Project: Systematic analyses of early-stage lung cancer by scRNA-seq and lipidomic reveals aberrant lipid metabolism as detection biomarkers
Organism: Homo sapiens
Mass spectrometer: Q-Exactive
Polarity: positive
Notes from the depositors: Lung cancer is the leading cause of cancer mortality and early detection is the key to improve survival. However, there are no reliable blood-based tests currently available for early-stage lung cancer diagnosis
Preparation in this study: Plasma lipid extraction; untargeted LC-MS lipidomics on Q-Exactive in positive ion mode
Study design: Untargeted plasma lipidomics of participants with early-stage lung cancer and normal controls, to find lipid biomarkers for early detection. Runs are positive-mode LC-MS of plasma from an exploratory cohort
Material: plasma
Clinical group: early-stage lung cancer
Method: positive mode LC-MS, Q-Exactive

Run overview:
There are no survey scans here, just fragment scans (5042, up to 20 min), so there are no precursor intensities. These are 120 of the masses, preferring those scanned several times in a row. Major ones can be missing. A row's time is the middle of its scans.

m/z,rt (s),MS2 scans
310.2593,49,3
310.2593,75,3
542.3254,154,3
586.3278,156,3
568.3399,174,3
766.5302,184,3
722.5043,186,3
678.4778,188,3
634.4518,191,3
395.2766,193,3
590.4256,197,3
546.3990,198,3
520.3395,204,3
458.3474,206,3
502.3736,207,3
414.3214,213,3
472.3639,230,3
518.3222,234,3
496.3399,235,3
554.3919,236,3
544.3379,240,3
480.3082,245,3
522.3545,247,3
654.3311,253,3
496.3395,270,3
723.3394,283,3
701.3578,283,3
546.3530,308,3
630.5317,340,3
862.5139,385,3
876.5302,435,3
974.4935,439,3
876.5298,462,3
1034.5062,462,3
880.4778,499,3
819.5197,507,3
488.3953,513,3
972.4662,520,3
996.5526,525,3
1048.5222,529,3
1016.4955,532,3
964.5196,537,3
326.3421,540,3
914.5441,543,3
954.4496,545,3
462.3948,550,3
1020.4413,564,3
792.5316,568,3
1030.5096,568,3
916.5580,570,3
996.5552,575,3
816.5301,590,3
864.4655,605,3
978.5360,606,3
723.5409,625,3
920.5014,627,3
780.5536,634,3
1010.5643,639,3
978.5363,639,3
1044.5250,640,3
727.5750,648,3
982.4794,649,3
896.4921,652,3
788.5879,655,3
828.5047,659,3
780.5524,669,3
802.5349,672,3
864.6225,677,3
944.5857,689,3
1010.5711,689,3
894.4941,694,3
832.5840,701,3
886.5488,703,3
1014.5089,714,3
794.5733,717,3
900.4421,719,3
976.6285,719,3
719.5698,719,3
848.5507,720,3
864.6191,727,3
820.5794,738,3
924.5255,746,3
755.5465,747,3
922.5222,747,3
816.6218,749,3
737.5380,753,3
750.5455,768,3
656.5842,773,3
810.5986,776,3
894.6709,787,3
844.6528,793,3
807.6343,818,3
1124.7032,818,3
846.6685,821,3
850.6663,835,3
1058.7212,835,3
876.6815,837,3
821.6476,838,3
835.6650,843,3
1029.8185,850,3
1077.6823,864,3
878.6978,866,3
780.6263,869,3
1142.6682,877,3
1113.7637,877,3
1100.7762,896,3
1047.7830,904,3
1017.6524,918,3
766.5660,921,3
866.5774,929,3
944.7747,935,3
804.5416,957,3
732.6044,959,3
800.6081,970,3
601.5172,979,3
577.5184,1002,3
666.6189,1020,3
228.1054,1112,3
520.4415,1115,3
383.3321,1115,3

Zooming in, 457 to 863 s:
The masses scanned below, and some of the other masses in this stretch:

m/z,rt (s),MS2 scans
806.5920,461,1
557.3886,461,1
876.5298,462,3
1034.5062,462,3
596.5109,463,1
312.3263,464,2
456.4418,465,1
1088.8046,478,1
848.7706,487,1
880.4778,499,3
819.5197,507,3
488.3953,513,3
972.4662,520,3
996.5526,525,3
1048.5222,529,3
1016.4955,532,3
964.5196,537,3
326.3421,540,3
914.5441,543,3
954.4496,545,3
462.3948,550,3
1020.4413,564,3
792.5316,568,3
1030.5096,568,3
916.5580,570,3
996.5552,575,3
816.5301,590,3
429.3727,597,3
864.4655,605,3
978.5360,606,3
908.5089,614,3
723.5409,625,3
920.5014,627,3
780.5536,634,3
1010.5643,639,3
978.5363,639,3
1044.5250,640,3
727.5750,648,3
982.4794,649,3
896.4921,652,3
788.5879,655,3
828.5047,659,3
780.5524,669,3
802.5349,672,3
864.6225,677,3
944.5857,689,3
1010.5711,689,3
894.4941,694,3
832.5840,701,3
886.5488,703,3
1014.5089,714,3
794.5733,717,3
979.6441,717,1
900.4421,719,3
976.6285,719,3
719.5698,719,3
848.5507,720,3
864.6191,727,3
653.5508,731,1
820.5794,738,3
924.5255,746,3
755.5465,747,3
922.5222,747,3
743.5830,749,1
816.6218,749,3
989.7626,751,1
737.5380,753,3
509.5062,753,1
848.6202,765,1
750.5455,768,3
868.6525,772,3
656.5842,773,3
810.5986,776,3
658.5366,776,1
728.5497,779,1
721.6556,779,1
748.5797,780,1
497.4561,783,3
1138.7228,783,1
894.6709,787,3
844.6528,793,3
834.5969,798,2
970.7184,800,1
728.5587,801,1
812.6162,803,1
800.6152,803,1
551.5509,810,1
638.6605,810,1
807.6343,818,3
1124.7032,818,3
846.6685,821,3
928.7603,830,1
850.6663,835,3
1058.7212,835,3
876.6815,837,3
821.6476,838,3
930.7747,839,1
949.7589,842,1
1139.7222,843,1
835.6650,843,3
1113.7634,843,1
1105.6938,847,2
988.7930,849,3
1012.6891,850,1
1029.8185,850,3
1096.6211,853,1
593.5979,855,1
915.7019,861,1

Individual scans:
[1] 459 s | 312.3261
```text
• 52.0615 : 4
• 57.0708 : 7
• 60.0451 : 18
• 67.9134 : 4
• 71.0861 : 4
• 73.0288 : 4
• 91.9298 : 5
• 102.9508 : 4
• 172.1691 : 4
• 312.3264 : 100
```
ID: Tentative composition C20H42NO+. A better scan would help confirm this.
Peaks: 57.0708 C4H9+ | 60.0451 C2H6NO+ | 71.0861 C5H11+ | 312.3264 C20H42NO+ precursor

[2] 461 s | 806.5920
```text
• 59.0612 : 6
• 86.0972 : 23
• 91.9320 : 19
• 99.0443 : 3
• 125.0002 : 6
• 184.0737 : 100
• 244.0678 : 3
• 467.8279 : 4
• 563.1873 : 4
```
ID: A weak lead: PC 35:1;O2, C43H84NO10P, [M+H]+.
Peaks: 86.0972 C5H12N+ | 125.0002 C2H6O4P+ | 184.0737 C5H15NO4P+

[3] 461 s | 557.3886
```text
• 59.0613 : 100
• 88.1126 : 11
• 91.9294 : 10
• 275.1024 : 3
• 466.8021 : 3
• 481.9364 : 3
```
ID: Small ions: 88.1126 C5H14N+, 59.0613 C2H7N2+.

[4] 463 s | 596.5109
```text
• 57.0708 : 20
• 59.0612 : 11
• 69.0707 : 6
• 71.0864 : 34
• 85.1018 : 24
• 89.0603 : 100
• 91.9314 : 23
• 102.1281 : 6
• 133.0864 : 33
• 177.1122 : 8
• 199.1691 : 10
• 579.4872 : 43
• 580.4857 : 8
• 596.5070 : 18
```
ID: Ion C32H70NO8+, likely [M+NH4]+ of C32H66O8; structure open. Class: Organooxygen compounds.
Candidates for C32H66O8 [M+NH4]+, with the chance of each: CCCCCCCCCCCCCCCCCCOCCOCCOCCOCCOCCOCCOCCO, p=51% | none of these, p=49%
Peaks: 57.0708 C4H9+ | 69.0707 C5H9+ | 71.0864 C5H11+ | 85.1018 C6H13+ | 199.1691 C12H23O2+ | 579.4872 C32H67O8+ (NH3 lost) | 596.5070 C32H70NO8+ precursor

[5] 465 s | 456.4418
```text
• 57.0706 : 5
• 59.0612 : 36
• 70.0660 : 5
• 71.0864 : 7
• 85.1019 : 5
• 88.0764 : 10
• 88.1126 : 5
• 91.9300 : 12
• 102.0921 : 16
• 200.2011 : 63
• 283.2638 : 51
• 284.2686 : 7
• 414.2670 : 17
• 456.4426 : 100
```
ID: Tentative composition C28H58NO3+.
Peaks: 57.0706 C4H9+ | 71.0864 C5H11+ | 85.1019 C6H13+ | 200.2011 C12H26NO+ | 283.2638 C18H35O2+ | 456.4426 C28H58NO3+ precursor

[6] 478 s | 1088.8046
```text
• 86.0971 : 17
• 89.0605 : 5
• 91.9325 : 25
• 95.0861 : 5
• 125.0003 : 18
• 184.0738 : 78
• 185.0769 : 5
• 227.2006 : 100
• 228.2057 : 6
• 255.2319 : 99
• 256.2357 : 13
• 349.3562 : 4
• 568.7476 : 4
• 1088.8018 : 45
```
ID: Small ions: 95.0861 C7H11+, 89.0605 C4H9O2+, 86.0971 C5H12N+.

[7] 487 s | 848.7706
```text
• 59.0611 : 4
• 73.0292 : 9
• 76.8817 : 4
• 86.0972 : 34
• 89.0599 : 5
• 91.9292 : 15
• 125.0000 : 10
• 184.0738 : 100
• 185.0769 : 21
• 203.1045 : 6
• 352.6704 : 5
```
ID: Small ions: 86.0972 C5H12N+, 73.0292 C3H5O2+.

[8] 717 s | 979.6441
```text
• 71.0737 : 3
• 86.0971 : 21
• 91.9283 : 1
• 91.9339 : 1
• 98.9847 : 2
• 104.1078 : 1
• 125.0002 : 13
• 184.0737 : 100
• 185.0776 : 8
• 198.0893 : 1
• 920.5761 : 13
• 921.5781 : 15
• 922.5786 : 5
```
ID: Mass differences fit C3H9N to 920.5761. Small ions: 86.0971 C5H12N+.

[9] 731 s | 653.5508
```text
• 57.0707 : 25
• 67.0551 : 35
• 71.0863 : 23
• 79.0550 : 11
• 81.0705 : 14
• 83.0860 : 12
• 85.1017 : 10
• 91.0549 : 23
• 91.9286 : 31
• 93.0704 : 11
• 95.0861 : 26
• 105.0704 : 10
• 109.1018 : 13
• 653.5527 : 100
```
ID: Ion C43H73O4+, likely [M+H-H2O]+ of C43H74O5; structure open. Class: Glycerolipids. A better scan would help confirm this.
Peaks: 57.0707 C4H9+ | 67.0551 C5H7+ | 71.0863 C5H11+ | 79.0550 C6H7+ | 81.0705 C6H9+ | 83.0860 C6H11+ | 85.1017 C6H13+ | 91.0549 C7H7+ | 93.0704 C7H9+ | 95.0861 C7H11+ | 105.0704 C8H9+ | 109.1018 C8H13+ | 653.5527 C43H73O4+ precursor

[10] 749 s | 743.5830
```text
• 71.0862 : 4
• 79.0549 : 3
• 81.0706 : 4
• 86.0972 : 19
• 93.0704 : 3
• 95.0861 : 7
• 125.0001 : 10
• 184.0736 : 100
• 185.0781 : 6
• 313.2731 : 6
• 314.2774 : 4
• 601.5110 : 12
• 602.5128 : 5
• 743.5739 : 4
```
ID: Small ions: 95.0861 C7H11+, 86.0972 C5H12N+.

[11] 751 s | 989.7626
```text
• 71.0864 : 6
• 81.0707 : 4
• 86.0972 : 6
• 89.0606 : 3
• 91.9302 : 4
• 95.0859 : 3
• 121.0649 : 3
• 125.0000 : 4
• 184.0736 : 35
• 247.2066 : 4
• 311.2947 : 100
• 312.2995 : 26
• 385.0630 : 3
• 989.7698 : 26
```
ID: Small ions: 86.0972 C5H12N+, 71.0864 C5H11+.

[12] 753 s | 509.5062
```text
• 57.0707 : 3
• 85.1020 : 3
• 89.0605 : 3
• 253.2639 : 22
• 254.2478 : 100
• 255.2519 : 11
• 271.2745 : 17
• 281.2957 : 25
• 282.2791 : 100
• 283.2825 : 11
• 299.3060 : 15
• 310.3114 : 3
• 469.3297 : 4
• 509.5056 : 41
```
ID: Ion C32H65N2O2+, likely [M+H]+ of C32H64N2O2; structure open. Class: Fatty Acyls.
Candidates for C32H64N2O2 [M+H]+, with the chance of each: N-[2-(tetradecanoylamino)ethyl]hexadecanamide, CCCCCCCCCCCCCCCC(=O)NCCNC(=O)CCCCCCCCCCCCC, p=50% | none of these, p=50%
Peaks: 253.2639 C16H33N2+ | 254.2478 C16H32NO+ | 271.2745 C16H35N2O+ | 281.2957 C18H37N2+ | 282.2791 C18H36NO+ | 299.3060 C18H39N2O+ | 509.5056 C32H65N2O2+ precursor

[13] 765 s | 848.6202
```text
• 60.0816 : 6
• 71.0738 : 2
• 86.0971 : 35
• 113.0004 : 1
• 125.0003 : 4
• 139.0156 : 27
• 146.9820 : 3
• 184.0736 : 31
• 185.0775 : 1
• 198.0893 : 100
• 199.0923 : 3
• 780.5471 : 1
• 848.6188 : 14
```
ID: Ion C49H87NO8P+, likely [M+H]+ of C49H86NO8P; structure open. A better scan would help confirm this.
Peaks: 60.0816 C3H10N+ | 86.0971 C5H12N+ | 125.0003 C2H6O4P+ | 139.0156 C3H8O4P+ | 184.0736 C5H15NO4P+ | 198.0893 C6H17NO4P+ | 848.6188 C49H87NO8P+ precursor

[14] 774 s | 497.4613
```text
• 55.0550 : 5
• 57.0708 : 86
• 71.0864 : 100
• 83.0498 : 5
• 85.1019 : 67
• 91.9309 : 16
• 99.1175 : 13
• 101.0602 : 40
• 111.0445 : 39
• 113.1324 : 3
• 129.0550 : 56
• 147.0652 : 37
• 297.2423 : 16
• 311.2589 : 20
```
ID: Small ions: 99.1175 C7H15+, 85.1019 C6H13+, 83.0498 C5H7O+, 71.0864 C5H11+, 57.0708 C4H9+, 55.0550 C4H7+.

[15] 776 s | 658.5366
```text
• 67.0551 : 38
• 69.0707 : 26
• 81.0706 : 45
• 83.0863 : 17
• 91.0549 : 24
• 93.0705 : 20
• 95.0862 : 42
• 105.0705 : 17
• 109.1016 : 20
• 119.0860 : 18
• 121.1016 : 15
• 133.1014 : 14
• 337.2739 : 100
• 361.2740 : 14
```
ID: diacylglycerol; DG 18:2_20:4; C41H68O5; [M+NH4]+.
Peaks: 67.0551 C5H7+ | 69.0707 C5H9+ | 81.0706 C6H9+ | 83.0863 C6H11+ | 91.0549 C7H7+ | 93.0705 C7H9+ | 95.0862 C7H11+ | 105.0705 C8H9+ | 109.1016 C8H13+ | 119.0860 C9H11+ | 121.1016 C9H13+ | 133.1014 C10H13+ | 337.2739 C21H37O3+ | 361.2740 C23H37O3+

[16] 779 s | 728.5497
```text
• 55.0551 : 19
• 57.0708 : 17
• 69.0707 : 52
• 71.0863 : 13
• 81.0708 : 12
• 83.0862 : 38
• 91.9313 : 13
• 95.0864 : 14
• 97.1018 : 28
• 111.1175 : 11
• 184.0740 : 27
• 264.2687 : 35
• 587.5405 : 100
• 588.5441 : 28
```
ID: Small ions: 111.1175 C8H15+, 97.1018 C7H13+, 95.0864 C7H11+, 83.0862 C6H11+, 81.0708 C6H9+, 71.0863 C5H11+, 69.0707 C5H9+, 57.0708 C4H9+, 55.0551 C4H7+.

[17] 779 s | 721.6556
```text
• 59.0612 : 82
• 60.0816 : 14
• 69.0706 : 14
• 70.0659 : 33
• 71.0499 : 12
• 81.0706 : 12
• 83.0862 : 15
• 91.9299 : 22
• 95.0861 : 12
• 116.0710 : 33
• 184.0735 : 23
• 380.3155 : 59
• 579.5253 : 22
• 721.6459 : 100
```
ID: Small ions: 116.0710 C5H10NO2+, 95.0861 C7H11+, 83.0862 C6H11+, 81.0706 C6H9+, 71.0499 C4H7O+, 70.0659 C4H8N+, 69.0706 C5H9+, 60.0816 C3H10N+, 59.0612 C2H7N2+. Commonly read as 70.0659 (proline immonium), though other structures fit.

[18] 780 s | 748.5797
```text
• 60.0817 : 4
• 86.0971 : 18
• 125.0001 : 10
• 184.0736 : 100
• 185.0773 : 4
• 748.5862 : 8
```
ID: A weak lead: PC 33:0, C41H82NO8P, [M+H]+. A better scan would help confirm this.
Peaks: 86.0971 C5H12N+ | 125.0001 C2H6O4P+ | 184.0736 C5H15NO4P+ | 748.5862 C41H83NO8P+ precursor

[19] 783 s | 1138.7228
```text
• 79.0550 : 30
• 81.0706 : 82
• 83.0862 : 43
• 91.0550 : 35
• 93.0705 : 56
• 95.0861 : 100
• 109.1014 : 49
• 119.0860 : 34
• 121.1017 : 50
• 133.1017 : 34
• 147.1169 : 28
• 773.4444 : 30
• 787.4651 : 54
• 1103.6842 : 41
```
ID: Small ions: 147.1169 C11H15+, 133.1017 C10H13+, 121.1017 C9H13+, 119.0860 C9H11+, 109.1014 C8H13+, 95.0861 C7H11+, 93.0705 C7H9+, 91.0550 C7H7+, 83.0862 C6H11+, 81.0706 C6H9+, 79.0550 C6H7+. Commonly read as 91.0550 (benzyl or tropylium), though other structures fit.

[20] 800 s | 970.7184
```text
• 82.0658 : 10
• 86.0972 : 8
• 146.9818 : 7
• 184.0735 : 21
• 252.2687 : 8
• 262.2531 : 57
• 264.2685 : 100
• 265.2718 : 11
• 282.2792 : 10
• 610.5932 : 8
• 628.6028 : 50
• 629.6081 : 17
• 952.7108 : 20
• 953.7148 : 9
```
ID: Ion C54H100NO13+, likely [M+H]+ of C54H99NO13; structure open. Class: Sphingolipids.
Peaks: 82.0658 C5H8N+ | 86.0972 C5H12N+ | 252.2687 C17H34N+ | 262.2531 C18H32N+ | 264.2685 C18H34N+ | 282.2792 C18H36NO+ | 610.5932 C42H76NO+ | 952.7108 C54H98NO12+ (H2O lost)

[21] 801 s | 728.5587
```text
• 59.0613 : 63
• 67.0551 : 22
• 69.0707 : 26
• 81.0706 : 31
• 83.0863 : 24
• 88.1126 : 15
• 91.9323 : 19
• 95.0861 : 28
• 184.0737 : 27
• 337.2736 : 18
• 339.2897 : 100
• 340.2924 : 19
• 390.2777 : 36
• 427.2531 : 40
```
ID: Composition C41H79NO7P+; not identified further. Class: Glycerophospholipids.
Peaks: 67.0551 C5H7+ | 69.0707 C5H9+ | 81.0706 C6H9+ | 83.0863 C6H11+ | 88.1126 C5H14N+ | 95.0861 C7H11+ | 184.0737 C5H15NO4P+ | 337.2736 C21H37O3+ | 339.2897 C21H39O3+ | 390.2777 C20H41NO4P+ | 427.2531 C22H38NO5P+•

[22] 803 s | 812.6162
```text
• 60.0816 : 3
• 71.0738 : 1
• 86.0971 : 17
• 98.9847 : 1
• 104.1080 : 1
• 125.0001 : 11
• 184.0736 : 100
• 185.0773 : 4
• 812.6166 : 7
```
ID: Level 3: PC 38:3 | C46H86NO8P | [M+H]+.
Peaks: 86.0971 C5H12N+ | 125.0001 C2H6O4P+ | 184.0736 C5H15NO4P+ | 812.6166 C46H87NO8P+ precursor

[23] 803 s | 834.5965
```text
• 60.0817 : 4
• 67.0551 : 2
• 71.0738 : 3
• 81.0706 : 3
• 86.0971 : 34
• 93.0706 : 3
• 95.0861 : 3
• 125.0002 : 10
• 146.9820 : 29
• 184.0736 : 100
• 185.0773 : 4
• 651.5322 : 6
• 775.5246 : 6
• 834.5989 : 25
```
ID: Elutes with scan 22, and the two masses fit one molecule, C46H86NO8P, as [M+H]+ there and [M+Na]+ here. Going by this scan only: [M+H]+ of PC 40:6, C48H84NO8P.
Peaks: 86.0971 C5H12N+ | 125.0002 C2H6O4P+ | 184.0736 C5H15NO4P+ | 834.5989 C48H85NO8P+ precursor

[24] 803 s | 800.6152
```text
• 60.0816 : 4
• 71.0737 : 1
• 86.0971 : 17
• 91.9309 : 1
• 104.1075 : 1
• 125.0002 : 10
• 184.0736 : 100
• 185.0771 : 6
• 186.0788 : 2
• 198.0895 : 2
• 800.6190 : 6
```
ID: Composition C45H87NO8P+; not identified further.
Peaks: 86.0971 C5H12N+ | 125.0002 C2H6O4P+ | 184.0736 C5H15NO4P+ | 800.6190 C45H87NO8P+ precursor

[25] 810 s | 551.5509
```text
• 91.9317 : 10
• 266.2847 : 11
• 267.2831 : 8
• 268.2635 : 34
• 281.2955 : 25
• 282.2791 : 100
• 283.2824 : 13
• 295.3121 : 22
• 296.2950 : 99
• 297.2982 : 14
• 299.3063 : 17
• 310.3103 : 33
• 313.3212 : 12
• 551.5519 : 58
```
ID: Tentatively N-[2-(hexadecanoylamino)ethyl]heptadecanamide, CCCCCCCCCCCCCCCCC(=O)NCCNC(=O)CCCCCCCCCCCCCCC or a related isomer (C35H70N2O2, [M+H]+).
Peaks: 266.2847 C18H36N+ | 268.2635 C17H34NO+ | 281.2955 C18H37N2+ | 282.2791 C18H36NO+ | 295.3121 C19H39N2+ | 296.2950 C19H38NO+ | 299.3063 C18H39N2O+ | 310.3103 C20H40NO+ | 313.3212 C19H41N2O+ | 551.5519 C35H71N2O2+ precursor

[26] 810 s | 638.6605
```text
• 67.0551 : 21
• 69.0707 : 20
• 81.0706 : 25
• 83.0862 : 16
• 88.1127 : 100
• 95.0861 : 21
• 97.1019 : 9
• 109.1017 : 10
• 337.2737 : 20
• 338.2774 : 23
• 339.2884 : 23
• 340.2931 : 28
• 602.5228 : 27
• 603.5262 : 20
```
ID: Tentative formulas, best first: C45H84N+ 0.15. Small ions: 109.1017 C8H13+, 97.1019 C7H13+, 95.0861 C7H11+, 88.1127 C5H14N+, 83.0862 C6H11+, 81.0706 C6H9+, 69.0707 C5H9+, 67.0551 C5H7+.

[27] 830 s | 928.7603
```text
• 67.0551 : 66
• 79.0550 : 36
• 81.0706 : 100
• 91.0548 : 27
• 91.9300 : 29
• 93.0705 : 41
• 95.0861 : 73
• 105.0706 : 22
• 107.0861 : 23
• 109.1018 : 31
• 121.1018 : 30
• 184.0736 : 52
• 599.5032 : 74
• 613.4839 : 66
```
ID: Small ions: 121.1018 C9H13+, 109.1018 C8H13+, 107.0861 C8H11+, 105.0706 C8H9+, 95.0861 C7H11+, 93.0705 C7H9+, 91.0548 C7H7+, 81.0706 C6H9+, 79.0550 C6H7+, 67.0551 C5H7+. Commonly read as 91.0548 (benzyl or tropylium), though other structures fit.

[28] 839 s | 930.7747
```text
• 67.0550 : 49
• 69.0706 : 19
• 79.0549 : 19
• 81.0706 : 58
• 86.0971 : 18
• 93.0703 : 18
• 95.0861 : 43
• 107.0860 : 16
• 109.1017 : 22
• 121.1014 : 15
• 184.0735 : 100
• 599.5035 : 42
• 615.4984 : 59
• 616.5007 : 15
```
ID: Small ions: 121.1014 C9H13+, 109.1017 C8H13+, 107.0860 C8H11+, 95.0861 C7H11+, 93.0703 C7H9+, 86.0971 C5H12N+, 81.0706 C6H9+, 79.0549 C6H7+, 69.0706 C5H9+, 67.0550 C5H7+.

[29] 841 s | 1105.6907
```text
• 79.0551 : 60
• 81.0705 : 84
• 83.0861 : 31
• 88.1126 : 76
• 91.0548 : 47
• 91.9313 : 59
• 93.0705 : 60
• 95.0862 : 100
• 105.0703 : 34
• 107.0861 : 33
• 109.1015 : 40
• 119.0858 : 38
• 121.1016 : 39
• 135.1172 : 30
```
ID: Small ions: 135.1172 C10H15+, 121.1016 C9H13+, 119.0858 C9H11+, 109.1015 C8H13+, 107.0861 C8H11+, 105.0703 C8H9+, 95.0862 C7H11+, 93.0705 C7H9+, 91.0548 C7H7+, 88.1126 C5H14N+, 83.0861 C6H11+, 81.0705 C6H9+, 79.0551 C6H7+. Commonly read as 91.0548 (benzyl or tropylium), though other structures fit.

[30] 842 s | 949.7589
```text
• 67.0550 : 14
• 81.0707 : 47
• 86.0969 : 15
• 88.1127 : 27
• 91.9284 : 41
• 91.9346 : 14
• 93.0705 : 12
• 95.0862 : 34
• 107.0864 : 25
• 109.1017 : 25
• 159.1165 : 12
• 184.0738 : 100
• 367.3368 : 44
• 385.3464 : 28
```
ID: Small ions: 109.1017 C8H13+, 107.0864 C8H11+, 95.0862 C7H11+, 93.0705 C7H9+, 88.1127 C5H14N+, 86.0969 C5H12N+, 81.0707 C6H9+, 67.0550 C5H7+.

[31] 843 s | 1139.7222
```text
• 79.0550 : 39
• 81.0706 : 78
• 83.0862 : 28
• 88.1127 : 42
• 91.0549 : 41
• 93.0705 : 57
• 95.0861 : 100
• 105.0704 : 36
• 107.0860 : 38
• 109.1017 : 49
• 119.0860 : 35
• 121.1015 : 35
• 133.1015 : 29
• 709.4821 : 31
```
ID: Small ions: 133.1015 C10H13+, 121.1015 C9H13+, 119.0860 C9H11+, 109.1017 C8H13+, 107.0860 C8H11+, 105.0704 C8H9+, 95.0861 C7H11+, 93.0705 C7H9+, 91.0549 C7H7+, 88.1127 C5H14N+, 83.0862 C6H11+, 81.0706 C6H9+, 79.0550 C6H7+. Commonly read as 91.0549 (benzyl or tropylium), though other structures fit.

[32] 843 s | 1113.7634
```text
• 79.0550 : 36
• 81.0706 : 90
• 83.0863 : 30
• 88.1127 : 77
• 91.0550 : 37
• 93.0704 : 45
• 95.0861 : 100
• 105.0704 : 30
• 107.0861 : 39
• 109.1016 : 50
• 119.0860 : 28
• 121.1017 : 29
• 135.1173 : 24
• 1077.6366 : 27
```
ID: Small ions: 135.1173 C10H15+, 121.1017 C9H13+, 119.0860 C9H11+, 109.1016 C8H13+, 107.0861 C8H11+, 105.0704 C8H9+, 95.0861 C7H11+, 93.0704 C7H9+, 91.0550 C7H7+, 88.1127 C5H14N+, 83.0863 C6H11+, 81.0706 C6H9+, 79.0550 C6H7+. Commonly read as 91.0550 (benzyl or tropylium), though other structures fit.

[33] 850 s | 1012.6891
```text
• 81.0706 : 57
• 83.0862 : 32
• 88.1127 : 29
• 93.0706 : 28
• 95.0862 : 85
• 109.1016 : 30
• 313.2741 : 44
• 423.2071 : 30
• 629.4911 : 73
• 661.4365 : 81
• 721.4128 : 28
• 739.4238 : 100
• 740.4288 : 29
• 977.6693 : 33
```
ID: Small ions: 109.1016 C8H13+, 95.0862 C7H11+, 93.0706 C7H9+, 88.1127 C5H14N+, 83.0862 C6H11+, 81.0706 C6H9+.

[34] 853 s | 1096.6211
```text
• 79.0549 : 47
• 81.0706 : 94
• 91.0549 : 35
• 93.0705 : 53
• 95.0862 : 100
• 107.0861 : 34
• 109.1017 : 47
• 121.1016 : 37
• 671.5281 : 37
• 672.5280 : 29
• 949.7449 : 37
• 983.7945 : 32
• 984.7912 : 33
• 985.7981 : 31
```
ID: Small ions: 121.1016 C9H13+, 109.1017 C8H13+, 107.0861 C8H11+, 95.0862 C7H11+, 93.0705 C7H9+, 91.0549 C7H7+, 81.0706 C6H9+, 79.0549 C6H7+. Commonly read as 91.0549 (benzyl or tropylium), though other structures fit.

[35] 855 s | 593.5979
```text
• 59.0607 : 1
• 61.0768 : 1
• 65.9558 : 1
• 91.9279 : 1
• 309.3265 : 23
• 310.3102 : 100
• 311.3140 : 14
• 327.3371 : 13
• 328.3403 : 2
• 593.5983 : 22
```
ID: Likely CCCCCCCCCCCCCCCCCC(=O)NCCNC(=O)CCCCCCCCCCCCCCCCC or a close isomer (C38H76N2O2, [M+H]+). Class: Fatty Acyls.
Peaks: 309.3265 C20H41N2+ | 310.3102 C20H40NO+ | 327.3371 C20H43N2O+ | 593.5983 C38H77N2O2+ precursor

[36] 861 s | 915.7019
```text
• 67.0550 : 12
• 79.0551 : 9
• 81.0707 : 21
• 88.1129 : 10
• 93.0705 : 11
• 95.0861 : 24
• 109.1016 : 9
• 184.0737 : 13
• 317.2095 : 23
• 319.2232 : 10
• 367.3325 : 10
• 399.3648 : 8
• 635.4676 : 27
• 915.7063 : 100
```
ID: Small ions: 109.1016 C8H13+, 95.0861 C7H11+, 93.0705 C7H9+, 88.1129 C5H14N+, 81.0707 C6H9+, 79.0551 C6H7+, 67.0550 C5H7+.

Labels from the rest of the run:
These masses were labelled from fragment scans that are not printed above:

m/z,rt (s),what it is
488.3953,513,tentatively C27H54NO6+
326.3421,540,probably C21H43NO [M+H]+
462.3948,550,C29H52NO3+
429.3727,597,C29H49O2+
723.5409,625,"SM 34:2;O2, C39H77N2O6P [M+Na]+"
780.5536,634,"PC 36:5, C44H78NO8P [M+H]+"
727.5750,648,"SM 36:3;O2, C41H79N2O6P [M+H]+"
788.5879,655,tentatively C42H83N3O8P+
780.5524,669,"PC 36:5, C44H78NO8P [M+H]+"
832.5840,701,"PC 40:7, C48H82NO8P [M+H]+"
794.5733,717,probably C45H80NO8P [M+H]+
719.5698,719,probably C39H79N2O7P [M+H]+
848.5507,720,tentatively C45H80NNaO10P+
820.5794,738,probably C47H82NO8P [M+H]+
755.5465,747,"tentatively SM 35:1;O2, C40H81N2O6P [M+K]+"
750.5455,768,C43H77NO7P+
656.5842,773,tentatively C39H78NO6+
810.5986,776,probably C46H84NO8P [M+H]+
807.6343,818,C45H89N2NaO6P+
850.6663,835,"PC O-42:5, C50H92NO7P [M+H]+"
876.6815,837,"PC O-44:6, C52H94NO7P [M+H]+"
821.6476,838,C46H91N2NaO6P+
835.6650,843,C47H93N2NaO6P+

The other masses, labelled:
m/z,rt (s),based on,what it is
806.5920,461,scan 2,"tentatively PC 35:1;O2, C43H84NO10P [M+H]+"
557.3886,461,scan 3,unknown
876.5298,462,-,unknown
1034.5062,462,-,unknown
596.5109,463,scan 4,probably C32H66O8 [M+NH4]+
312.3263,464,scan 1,tentatively C20H42NO+
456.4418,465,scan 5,tentatively C28H58NO3+
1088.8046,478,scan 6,unknown
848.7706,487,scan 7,unknown
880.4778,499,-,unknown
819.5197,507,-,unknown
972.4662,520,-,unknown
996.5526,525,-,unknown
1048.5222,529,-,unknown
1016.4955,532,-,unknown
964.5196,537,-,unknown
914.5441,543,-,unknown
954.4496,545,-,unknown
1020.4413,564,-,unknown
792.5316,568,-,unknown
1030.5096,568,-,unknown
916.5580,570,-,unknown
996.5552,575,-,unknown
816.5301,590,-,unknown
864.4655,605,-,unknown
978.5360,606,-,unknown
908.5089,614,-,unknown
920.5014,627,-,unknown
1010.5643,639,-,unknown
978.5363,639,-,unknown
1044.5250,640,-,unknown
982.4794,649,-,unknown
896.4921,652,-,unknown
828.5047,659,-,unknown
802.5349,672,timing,probably [M+Na]+ of the molecule that gives 780.5524 (PC 36:5)
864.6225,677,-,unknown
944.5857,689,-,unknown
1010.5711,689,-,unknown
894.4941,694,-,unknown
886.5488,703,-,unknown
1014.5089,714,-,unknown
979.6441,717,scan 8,unknown
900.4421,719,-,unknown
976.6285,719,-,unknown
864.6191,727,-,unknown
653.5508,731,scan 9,probably C43H74O5 [M+H-H2O]+
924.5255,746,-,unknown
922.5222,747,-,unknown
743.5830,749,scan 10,unknown
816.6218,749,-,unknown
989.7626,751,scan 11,unknown
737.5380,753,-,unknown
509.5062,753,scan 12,probably C32H64N2O2 [M+H]+
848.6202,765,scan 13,probably C49H86NO8P [M+H]+
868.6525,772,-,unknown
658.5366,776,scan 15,"DG 18:2_20:4, C41H68O5 [M+NH4]+"
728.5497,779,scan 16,unknown
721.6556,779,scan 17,unknown
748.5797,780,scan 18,"tentatively PC 33:0, C41H82NO8P [M+H]+"
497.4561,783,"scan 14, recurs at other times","unknown (perhaps background, or a peak's tail)"
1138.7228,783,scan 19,unknown
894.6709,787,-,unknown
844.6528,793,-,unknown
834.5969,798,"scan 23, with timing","PC 40:6, C48H84NO8P [M+H]+, though it may just be [M+Na]+ of the molecule that gives 812.6162 (PC 38:3)"
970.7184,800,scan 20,probably C54H99NO13 [M+H]+
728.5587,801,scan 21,C41H79NO7P+
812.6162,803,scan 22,"PC 38:3, C46H86NO8P [M+H]+"
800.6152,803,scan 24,C45H87NO8P+
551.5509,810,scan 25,"tentatively N-[2-(hexadecanoylamino)ethyl]heptadecanamide or an isomer, C35H70N2O2 [M+H]+, usually a lab contaminant"
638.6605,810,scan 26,unknown
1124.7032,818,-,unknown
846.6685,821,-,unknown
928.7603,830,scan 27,unknown
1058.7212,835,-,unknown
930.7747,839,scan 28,unknown
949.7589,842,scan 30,unknown
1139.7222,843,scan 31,unknown
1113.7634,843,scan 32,unknown
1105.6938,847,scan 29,unknown
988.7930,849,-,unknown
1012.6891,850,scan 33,unknown
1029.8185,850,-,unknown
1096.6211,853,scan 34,unknown
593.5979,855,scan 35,"likely CCCCCCCCCCCCCCCCCC(=O)NCCNC(=O)CCCCCCCCCCCCCCCCC or an isomer, C38H76N2O2 [M+H]+, usually a lab contaminant"
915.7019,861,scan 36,unknown

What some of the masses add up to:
- At 669 s, 2 masses probably come from one molecule, PC 36:5 (C44H78NO8P): 780.5524 [M+H]+ and 802.5349 [M+Na]+.